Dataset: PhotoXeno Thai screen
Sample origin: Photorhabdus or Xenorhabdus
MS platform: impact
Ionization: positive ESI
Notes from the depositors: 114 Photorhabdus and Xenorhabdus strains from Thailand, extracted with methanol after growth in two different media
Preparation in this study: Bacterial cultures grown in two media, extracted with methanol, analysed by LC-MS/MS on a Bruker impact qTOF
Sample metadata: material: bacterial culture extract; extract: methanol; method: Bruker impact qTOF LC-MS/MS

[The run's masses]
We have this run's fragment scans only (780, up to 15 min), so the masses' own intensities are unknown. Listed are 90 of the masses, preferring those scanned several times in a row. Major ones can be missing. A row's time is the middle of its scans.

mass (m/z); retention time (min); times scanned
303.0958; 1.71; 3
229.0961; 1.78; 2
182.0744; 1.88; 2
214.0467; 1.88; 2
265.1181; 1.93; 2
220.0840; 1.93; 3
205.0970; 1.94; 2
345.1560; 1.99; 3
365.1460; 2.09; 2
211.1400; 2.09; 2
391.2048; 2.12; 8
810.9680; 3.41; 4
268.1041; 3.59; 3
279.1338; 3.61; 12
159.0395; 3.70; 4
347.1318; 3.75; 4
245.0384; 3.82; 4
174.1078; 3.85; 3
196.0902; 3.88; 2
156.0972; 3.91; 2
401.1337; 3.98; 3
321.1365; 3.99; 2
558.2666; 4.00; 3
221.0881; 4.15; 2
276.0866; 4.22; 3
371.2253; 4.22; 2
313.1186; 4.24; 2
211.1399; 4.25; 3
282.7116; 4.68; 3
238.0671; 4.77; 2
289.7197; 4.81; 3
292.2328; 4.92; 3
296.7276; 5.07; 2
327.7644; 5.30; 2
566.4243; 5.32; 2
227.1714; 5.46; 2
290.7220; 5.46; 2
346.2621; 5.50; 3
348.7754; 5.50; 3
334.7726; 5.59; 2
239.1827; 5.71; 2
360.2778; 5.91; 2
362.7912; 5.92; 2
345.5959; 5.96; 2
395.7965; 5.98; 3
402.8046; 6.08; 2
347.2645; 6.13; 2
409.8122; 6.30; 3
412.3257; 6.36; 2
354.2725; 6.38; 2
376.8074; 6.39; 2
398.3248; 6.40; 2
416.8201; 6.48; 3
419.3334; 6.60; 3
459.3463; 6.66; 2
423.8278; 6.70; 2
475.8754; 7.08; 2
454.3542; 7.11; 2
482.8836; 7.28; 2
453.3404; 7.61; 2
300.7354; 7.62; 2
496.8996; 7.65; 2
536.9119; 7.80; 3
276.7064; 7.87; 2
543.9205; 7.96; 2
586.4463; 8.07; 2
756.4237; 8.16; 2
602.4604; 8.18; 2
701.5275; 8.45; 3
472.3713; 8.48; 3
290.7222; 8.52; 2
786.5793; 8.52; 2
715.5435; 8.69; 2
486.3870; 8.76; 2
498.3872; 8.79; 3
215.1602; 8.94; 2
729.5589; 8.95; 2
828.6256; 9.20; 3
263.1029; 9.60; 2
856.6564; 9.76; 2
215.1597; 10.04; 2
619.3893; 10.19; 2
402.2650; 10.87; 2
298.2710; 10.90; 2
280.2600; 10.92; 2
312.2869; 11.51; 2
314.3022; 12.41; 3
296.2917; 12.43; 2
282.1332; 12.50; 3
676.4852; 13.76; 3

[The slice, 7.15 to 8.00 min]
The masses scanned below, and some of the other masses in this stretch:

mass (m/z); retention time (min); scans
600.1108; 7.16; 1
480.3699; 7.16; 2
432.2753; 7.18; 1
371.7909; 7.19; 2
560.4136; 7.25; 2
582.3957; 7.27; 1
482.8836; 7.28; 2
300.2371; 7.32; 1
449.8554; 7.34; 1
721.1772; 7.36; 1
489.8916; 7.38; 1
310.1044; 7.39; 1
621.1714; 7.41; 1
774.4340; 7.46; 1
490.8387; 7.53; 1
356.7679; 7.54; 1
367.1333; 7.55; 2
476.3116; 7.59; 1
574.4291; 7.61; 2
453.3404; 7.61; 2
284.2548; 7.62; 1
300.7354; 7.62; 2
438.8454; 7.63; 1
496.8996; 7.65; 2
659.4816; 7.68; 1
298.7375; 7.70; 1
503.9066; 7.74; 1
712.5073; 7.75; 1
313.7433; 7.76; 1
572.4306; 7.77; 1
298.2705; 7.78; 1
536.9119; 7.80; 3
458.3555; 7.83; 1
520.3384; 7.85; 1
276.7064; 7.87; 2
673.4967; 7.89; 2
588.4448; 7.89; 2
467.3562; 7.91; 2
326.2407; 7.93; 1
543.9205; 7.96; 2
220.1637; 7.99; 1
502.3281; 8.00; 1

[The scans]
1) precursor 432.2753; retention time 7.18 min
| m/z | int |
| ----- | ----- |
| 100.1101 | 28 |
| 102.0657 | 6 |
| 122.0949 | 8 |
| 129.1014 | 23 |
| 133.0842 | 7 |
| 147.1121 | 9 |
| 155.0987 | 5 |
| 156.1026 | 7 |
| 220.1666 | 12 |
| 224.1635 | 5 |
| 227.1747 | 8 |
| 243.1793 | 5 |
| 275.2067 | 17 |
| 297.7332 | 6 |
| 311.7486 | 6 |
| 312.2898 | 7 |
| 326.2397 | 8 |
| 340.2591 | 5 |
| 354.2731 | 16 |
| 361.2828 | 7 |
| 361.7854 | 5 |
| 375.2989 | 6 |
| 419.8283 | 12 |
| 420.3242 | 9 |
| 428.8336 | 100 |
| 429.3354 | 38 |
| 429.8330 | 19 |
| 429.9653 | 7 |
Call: Fragments with one fitting formula: 156.1026 C8H14NO2+, 100.1101 C6H14N+. No confident formula. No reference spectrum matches.

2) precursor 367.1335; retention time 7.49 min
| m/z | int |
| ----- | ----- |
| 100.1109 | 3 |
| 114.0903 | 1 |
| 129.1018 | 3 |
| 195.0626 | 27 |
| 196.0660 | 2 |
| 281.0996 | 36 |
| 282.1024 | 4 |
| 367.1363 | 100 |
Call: Best ion formula, uncertain: C16H24NaO8+.

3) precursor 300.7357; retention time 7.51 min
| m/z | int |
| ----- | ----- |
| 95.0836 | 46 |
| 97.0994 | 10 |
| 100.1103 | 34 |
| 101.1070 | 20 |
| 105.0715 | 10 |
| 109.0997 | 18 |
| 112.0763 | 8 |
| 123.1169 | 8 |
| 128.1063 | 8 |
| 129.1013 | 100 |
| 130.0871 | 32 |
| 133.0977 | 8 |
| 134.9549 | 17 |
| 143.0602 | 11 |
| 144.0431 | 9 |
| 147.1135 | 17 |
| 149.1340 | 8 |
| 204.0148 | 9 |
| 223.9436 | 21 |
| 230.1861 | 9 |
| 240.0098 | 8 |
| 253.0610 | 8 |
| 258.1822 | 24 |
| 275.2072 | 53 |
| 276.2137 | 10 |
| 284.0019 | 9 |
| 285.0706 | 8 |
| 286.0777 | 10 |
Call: Fragments with one fitting formula: 100.1103 C6H14N+, 97.0994 C7H13+. No confident formula. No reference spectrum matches.

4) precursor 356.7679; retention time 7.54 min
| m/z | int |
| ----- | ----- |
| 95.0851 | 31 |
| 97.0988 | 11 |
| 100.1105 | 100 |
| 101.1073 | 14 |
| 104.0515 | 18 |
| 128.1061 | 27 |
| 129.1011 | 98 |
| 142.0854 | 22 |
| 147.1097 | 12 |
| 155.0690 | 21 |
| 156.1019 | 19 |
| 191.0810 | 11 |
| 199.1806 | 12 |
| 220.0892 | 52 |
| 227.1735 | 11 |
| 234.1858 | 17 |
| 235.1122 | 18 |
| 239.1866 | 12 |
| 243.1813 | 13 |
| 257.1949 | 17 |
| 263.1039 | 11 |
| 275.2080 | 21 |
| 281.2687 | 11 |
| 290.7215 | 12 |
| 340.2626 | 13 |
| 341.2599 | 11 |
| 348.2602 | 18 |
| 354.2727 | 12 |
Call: Fragments with one fitting formula: 101.1073 C5H13N2+, 100.1105 C6H14N+, 97.0988 C7H13+. No confident formula. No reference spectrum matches.

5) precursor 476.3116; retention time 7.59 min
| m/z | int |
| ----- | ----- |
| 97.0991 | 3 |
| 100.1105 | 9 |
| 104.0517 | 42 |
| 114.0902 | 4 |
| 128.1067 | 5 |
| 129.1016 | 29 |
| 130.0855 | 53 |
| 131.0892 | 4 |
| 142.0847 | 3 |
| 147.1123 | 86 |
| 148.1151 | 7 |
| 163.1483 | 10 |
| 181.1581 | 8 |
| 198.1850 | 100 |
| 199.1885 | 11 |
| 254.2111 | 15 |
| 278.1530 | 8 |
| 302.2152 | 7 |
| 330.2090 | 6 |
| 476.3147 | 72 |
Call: Likely formula C23H45N3O5S ([M+H]+, ion C23H46N3O5S+). Class: Carboxylic acids and derivatives.
Chance of each structure for C23H45N3O5S [M+H]+: CCCCCCCCCC(O)CC(=O)NC(CCSC)C(=O)NC(CCCCN)C(=O)O (in silico) (21%); other (79%)
Fragment ions: 100.1105: C6H14N+; 104.0517: C4H10NS+; 128.1067: C7H14NO+; 129.1016: C6H13N2O+; 130.0855: C6H12NO2+; 147.1123: C6H15N2O2+; 163.1483: C12H19+; 181.1581: C12H21O+; 198.1850: C12H24NO+; 254.2111: C15H28NO2+; 278.1530: C11H24N3O3S+ (C12H22O2 lost); 302.2152: C16H32NO2S+ (C7H14N2O3 lost); 330.2090: C17H32NO3S+ (C6H14N2O2 lost); 476.3147: precursor

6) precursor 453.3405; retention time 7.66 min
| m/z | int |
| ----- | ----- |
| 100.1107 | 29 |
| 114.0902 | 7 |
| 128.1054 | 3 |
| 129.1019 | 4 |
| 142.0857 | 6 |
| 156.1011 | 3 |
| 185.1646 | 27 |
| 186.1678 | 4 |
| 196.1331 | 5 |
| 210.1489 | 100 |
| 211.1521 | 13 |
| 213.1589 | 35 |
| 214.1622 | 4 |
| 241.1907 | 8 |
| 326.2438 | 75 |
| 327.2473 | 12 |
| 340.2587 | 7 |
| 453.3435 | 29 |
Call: Best ion formula, uncertain: C24H45N4O4+.
Fragment ions: 100.1107: C6H14N+; 114.0902: C6H12NO+; 129.1019: C6H13N2O+; 142.0857: C7H12NO2+; 185.1646: C10H21N2O+; 196.1331: C11H18NO2+; 210.1489: C12H20NO2+; 213.1589: C11H21N2O2+; 241.1907: C13H25N2O2+; 453.3435: precursor

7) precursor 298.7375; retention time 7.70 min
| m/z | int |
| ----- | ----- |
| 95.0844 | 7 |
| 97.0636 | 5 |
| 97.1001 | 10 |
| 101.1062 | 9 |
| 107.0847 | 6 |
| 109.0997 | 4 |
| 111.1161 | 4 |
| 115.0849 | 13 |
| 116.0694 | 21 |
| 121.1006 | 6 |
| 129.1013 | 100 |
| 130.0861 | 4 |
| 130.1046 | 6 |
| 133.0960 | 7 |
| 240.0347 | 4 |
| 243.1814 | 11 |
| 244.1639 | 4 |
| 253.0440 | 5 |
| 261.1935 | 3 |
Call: Fragments with one fitting formula: 97.1001 C7H13+. No confident formula. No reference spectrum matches.

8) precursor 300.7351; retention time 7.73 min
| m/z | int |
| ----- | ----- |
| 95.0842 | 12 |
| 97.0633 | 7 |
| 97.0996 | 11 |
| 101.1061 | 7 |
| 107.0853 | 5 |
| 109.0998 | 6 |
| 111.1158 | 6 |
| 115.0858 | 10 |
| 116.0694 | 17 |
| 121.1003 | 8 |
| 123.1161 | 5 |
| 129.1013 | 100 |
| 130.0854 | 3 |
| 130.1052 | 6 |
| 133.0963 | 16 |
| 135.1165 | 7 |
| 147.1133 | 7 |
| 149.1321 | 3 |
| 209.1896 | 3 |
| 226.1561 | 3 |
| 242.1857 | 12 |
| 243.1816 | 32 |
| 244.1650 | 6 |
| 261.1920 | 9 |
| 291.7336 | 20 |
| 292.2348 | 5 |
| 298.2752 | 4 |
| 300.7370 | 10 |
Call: Fragments with one fitting formula: 97.0996 C7H13+. No confident formula. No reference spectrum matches.

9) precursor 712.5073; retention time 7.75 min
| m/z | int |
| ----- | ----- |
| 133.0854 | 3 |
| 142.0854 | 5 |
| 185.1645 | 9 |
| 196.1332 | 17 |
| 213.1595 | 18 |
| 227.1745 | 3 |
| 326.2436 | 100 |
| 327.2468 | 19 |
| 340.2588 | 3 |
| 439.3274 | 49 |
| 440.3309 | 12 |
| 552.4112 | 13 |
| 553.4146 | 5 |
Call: [M+H]+ of C39H65N7O5; a weak lead is Rhabdopeptide J, CNC(C(=O)NC(C(=O)N(C)C(C(=O)N(C)C(C(=O)N(C)C(C(=O)NCCc1c[nH]c2ccccc12)C(C)C)C(C)C)C(C)C)C(C)C)C(C)C or something close to it. Class: Carboxylic acids and derivatives.
Chance of each structure for C39H65N7O5 [M+H]+: Rhabdopeptide J, CNC(C(=O)NC(C(=O)N(C)C(C(=O)N(C)C(C(=O)N(C)C(C(=O)NCCc1c[nH]c2ccccc12)C(C)C)C(C)C)C(C)C)C(C)C)C(C)C (37%); CC(C)C(N)C(=O)N(C)C(C(=O)N(C)C(C(=O)N(C)C(C(=O)N(C)C(C(=O)NCCc1c[nH]c2ccccc12)C(C)C)C(C)C)C(C)C)C(C)C (in silico) (3%); other (60%)
Fragment ions: 142.0854: C7H12NO2+; 185.1645: C10H21N2O+; 196.1332: C11H18NO2+; 213.1595: C11H21N2O2+

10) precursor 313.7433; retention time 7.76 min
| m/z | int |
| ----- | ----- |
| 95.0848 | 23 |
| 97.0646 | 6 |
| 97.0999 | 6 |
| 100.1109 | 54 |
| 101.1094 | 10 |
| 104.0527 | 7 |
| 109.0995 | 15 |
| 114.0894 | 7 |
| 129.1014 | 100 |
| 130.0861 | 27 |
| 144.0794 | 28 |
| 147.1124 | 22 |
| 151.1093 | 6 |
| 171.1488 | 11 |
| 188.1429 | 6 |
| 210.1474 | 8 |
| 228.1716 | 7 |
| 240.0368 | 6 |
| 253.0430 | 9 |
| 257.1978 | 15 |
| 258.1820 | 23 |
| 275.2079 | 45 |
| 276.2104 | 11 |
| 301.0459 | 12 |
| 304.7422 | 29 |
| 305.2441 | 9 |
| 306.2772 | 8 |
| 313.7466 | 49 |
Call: Fragments with one fitting formula: 100.1109 C6H14N+, 97.0999 C7H13+. No confident formula. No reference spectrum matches.

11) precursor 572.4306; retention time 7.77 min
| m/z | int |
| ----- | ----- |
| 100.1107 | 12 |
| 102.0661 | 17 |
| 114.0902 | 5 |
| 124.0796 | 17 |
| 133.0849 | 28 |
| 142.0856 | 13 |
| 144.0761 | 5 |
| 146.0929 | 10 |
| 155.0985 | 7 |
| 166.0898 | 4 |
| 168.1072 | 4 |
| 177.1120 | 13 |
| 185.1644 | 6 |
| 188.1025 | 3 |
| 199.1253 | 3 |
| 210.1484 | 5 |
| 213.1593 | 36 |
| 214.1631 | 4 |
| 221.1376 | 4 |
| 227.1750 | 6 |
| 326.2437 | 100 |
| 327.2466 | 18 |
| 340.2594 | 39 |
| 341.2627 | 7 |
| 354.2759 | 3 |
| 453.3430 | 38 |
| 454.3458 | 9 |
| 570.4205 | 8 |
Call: Best ion formula, uncertain: C29H56N5O6+. The selected precursor is its M+2 isotope peak.

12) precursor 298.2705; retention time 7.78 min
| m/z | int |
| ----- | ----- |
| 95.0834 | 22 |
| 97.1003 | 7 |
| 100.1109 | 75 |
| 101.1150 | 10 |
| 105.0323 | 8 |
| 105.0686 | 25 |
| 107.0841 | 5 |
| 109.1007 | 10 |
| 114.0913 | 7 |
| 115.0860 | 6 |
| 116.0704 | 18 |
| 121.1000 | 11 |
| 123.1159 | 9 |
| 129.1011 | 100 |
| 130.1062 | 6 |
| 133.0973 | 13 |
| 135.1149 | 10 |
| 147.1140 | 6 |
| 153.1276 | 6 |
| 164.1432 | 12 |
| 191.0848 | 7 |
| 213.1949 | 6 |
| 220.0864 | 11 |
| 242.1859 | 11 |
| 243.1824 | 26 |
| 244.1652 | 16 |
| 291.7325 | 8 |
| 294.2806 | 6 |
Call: Best ion formula, uncertain: C18H36NO2+. Much of the strong signal is not assigned to this ion.

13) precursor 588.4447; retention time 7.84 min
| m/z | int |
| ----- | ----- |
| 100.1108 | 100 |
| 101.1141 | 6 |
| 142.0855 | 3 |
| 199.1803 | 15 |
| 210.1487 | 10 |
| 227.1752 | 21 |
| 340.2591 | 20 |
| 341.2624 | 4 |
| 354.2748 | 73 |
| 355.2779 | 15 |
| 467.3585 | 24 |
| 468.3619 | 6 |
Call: [M+H]+ of C33H57N5O4; a weak lead is CNC(C(=O)N(C)C(CC(C)C)C(=O)N(C)C(C(=O)N(C)C(C(=O)NCCc1ccccc1)C(C)C)C(C)C)C(C)C or something close to it. Class: Carboxylic acids and derivatives.
Fragment ions: 100.1108: C6H14N+; 199.1803: C11H23N2O+; 210.1487: C12H20NO2+; 227.1752: C12H23N2O2+

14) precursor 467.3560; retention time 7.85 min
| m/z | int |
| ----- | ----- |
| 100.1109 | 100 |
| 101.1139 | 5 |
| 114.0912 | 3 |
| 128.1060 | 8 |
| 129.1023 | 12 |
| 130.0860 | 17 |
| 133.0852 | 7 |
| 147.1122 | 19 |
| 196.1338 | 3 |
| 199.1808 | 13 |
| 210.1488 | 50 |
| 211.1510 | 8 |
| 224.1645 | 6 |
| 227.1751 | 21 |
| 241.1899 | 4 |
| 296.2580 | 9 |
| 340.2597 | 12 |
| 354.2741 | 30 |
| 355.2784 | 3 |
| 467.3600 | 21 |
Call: Best ion formula, uncertain: C25H47N4O4+.
Fragment ions: 100.1109: C6H14N+; 128.1060: C7H14NO+; 129.1023: C6H13N2O+; 130.0860: C6H12NO2+; 147.1122: C6H15N2O2+; 199.1808: C11H23N2O+; 210.1488: C12H20NO2+; 224.1645: C13H22NO2+; 227.1751: C12H23N2O2+; 296.2580: C18H34NO2+ (C7H13N3O2 lost); 467.3600: precursor

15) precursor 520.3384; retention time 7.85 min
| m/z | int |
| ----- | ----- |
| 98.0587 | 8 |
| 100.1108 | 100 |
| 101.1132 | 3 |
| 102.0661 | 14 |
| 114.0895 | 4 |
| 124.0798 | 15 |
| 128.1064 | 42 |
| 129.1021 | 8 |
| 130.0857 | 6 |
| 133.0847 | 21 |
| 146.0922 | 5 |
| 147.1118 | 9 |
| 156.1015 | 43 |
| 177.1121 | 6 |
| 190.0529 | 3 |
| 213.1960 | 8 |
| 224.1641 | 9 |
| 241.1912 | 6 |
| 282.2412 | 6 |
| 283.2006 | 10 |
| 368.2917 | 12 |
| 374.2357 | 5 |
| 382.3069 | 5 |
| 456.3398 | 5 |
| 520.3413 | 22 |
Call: Likely formula C25H49N3O6S ([M+H]+, ion C25H50N3O6S+). A better scan would help confirm this.
Fragment ions: 98.0587: C5H8NO+; 100.1108: C6H14N+; 102.0661: C3H8N3O+; 128.1064: C7H14NO+; 129.1021: C6H13N2O+; 130.0857: C6H12NO2+; 146.0922: C5H12N3O2+; 147.1118: C6H15N2O2+; 156.1015: C8H14NO2+; 213.1960: C12H25N2O+; 224.1641: C13H22NO2+; 282.2412: C17H32NO2+; 374.2357: C19H36NO4S+ (C6H14N2O2 lost); 382.3069: C21H40N3O3+ (C4H10O3S lost); 456.3398: C24H46N3O5+ (CH4OS lost); 520.3413: precursor

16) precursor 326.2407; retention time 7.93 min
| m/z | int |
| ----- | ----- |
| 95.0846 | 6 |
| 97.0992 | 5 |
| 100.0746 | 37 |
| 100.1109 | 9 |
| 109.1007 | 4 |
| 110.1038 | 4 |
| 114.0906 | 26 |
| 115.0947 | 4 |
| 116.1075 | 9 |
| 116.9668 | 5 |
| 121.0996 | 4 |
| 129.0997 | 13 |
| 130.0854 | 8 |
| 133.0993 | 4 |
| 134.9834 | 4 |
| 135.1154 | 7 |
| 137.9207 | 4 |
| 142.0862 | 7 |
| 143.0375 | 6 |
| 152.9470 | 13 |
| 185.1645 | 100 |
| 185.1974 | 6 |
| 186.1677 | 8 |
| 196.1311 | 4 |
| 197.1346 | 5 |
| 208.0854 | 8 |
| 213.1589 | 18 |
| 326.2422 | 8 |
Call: Fragments with one fitting formula: 100.1109 C6H14N+, 97.0992 C7H13+. Tentative formulas, best first: C17H32N3O3+ 0.24. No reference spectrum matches.

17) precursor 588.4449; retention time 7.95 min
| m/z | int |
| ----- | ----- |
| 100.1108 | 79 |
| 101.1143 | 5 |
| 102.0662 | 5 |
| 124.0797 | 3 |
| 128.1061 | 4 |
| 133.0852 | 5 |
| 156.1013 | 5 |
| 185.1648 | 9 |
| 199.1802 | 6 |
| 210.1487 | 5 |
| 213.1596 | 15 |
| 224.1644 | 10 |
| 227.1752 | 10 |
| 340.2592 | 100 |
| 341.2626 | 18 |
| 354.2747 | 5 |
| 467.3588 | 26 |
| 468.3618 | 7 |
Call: [M+H]+ of C33H57N5O4; a weak lead is CNC(C(=O)N(C)C(C(=O)N(C)C(C(=O)N(C)C(CC(C)C)C(=O)NCCc1ccccc1)C(C)C)C(C)C)C(C)C or something close to it. Class: Carboxylic acids and derivatives.
Fragment ions: 100.1108: C6H14N+; 102.0662: C3H8N3O+; 128.1061: C7H14NO+; 156.1013: C8H14NO2+; 185.1648: C10H21N2O+; 199.1802: C11H23N2O+; 210.1487: C12H20NO2+; 213.1596: C11H21N2O2+; 224.1644: C13H22NO2+; 227.1752: C12H23N2O2+

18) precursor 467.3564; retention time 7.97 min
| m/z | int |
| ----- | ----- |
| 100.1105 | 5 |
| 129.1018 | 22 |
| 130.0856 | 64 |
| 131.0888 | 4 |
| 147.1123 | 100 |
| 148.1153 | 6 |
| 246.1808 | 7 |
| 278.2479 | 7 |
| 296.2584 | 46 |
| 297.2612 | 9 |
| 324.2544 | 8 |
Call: Fragments with one fitting formula: 100.1105 C6H14N+. Tentative formulas, best first: C25H47N4O4+ 0.10. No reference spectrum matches.

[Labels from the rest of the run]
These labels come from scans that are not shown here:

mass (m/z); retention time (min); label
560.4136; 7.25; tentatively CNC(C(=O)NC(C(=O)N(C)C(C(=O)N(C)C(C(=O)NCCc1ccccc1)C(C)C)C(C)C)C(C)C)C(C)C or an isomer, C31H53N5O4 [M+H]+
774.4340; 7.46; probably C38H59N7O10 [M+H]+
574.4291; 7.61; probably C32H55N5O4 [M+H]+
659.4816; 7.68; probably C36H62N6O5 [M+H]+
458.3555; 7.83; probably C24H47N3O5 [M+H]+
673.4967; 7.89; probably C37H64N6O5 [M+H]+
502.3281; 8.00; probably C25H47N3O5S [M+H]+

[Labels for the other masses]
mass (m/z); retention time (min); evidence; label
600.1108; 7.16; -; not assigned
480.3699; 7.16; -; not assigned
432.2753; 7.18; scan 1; not assigned
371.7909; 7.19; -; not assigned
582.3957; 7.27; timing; probably [M+Na]+ of the molecule that gives 560.4136 (C31H53N5O4)
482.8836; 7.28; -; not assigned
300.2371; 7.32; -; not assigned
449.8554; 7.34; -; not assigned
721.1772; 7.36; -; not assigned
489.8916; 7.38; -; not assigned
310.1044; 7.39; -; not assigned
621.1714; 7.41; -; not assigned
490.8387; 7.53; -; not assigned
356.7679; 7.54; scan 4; not assigned
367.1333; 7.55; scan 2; tentatively C16H24NaO8+
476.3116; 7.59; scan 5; probably C23H45N3O5S [M+H]+
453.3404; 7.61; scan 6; tentatively C24H45N4O4+
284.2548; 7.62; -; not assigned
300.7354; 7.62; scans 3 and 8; not assigned
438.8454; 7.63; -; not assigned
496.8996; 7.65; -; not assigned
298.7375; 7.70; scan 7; not assigned
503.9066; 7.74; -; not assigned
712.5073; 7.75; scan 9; tentatively Rhabdopeptide J or an isomer, C39H65N7O5 [M+H]+
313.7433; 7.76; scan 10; not assigned
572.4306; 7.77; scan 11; perhaps an isotope peak of C29H56N5O6+
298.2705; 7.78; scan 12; tentatively C18H36NO2+ (the spectrum may be mixed)
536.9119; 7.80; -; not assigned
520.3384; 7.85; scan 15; probably C25H49N3O6S [M+H]+
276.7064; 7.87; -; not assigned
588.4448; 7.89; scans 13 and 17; tentatively CNC(C(=O)N(C)C(CC(C)C)C(=O)N(C)C(C(=O)N(C)C(C(=O)NCCc1ccccc1)C(C)C)C(C)C)C(C)C or an isomer, C33H57N5O4 [M+H]+
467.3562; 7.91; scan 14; tentatively C25H47N4O4+
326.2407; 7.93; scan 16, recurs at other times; not assigned (perhaps background, or a peak's tail)
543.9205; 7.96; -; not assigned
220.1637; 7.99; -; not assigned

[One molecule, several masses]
- At 7.25 min, 2 masses probably come from one molecule, tentatively CNC(C(=O)NC(C(=O)N(C)C(C(=O)N(C)C(C(=O)NCCc1ccccc1)C(C)C)C(C)C)C(C)C)C(C)C or an isomer (C31H53N5O4): 560.4136 [M+H]+ and 582.3957 [M+Na]+.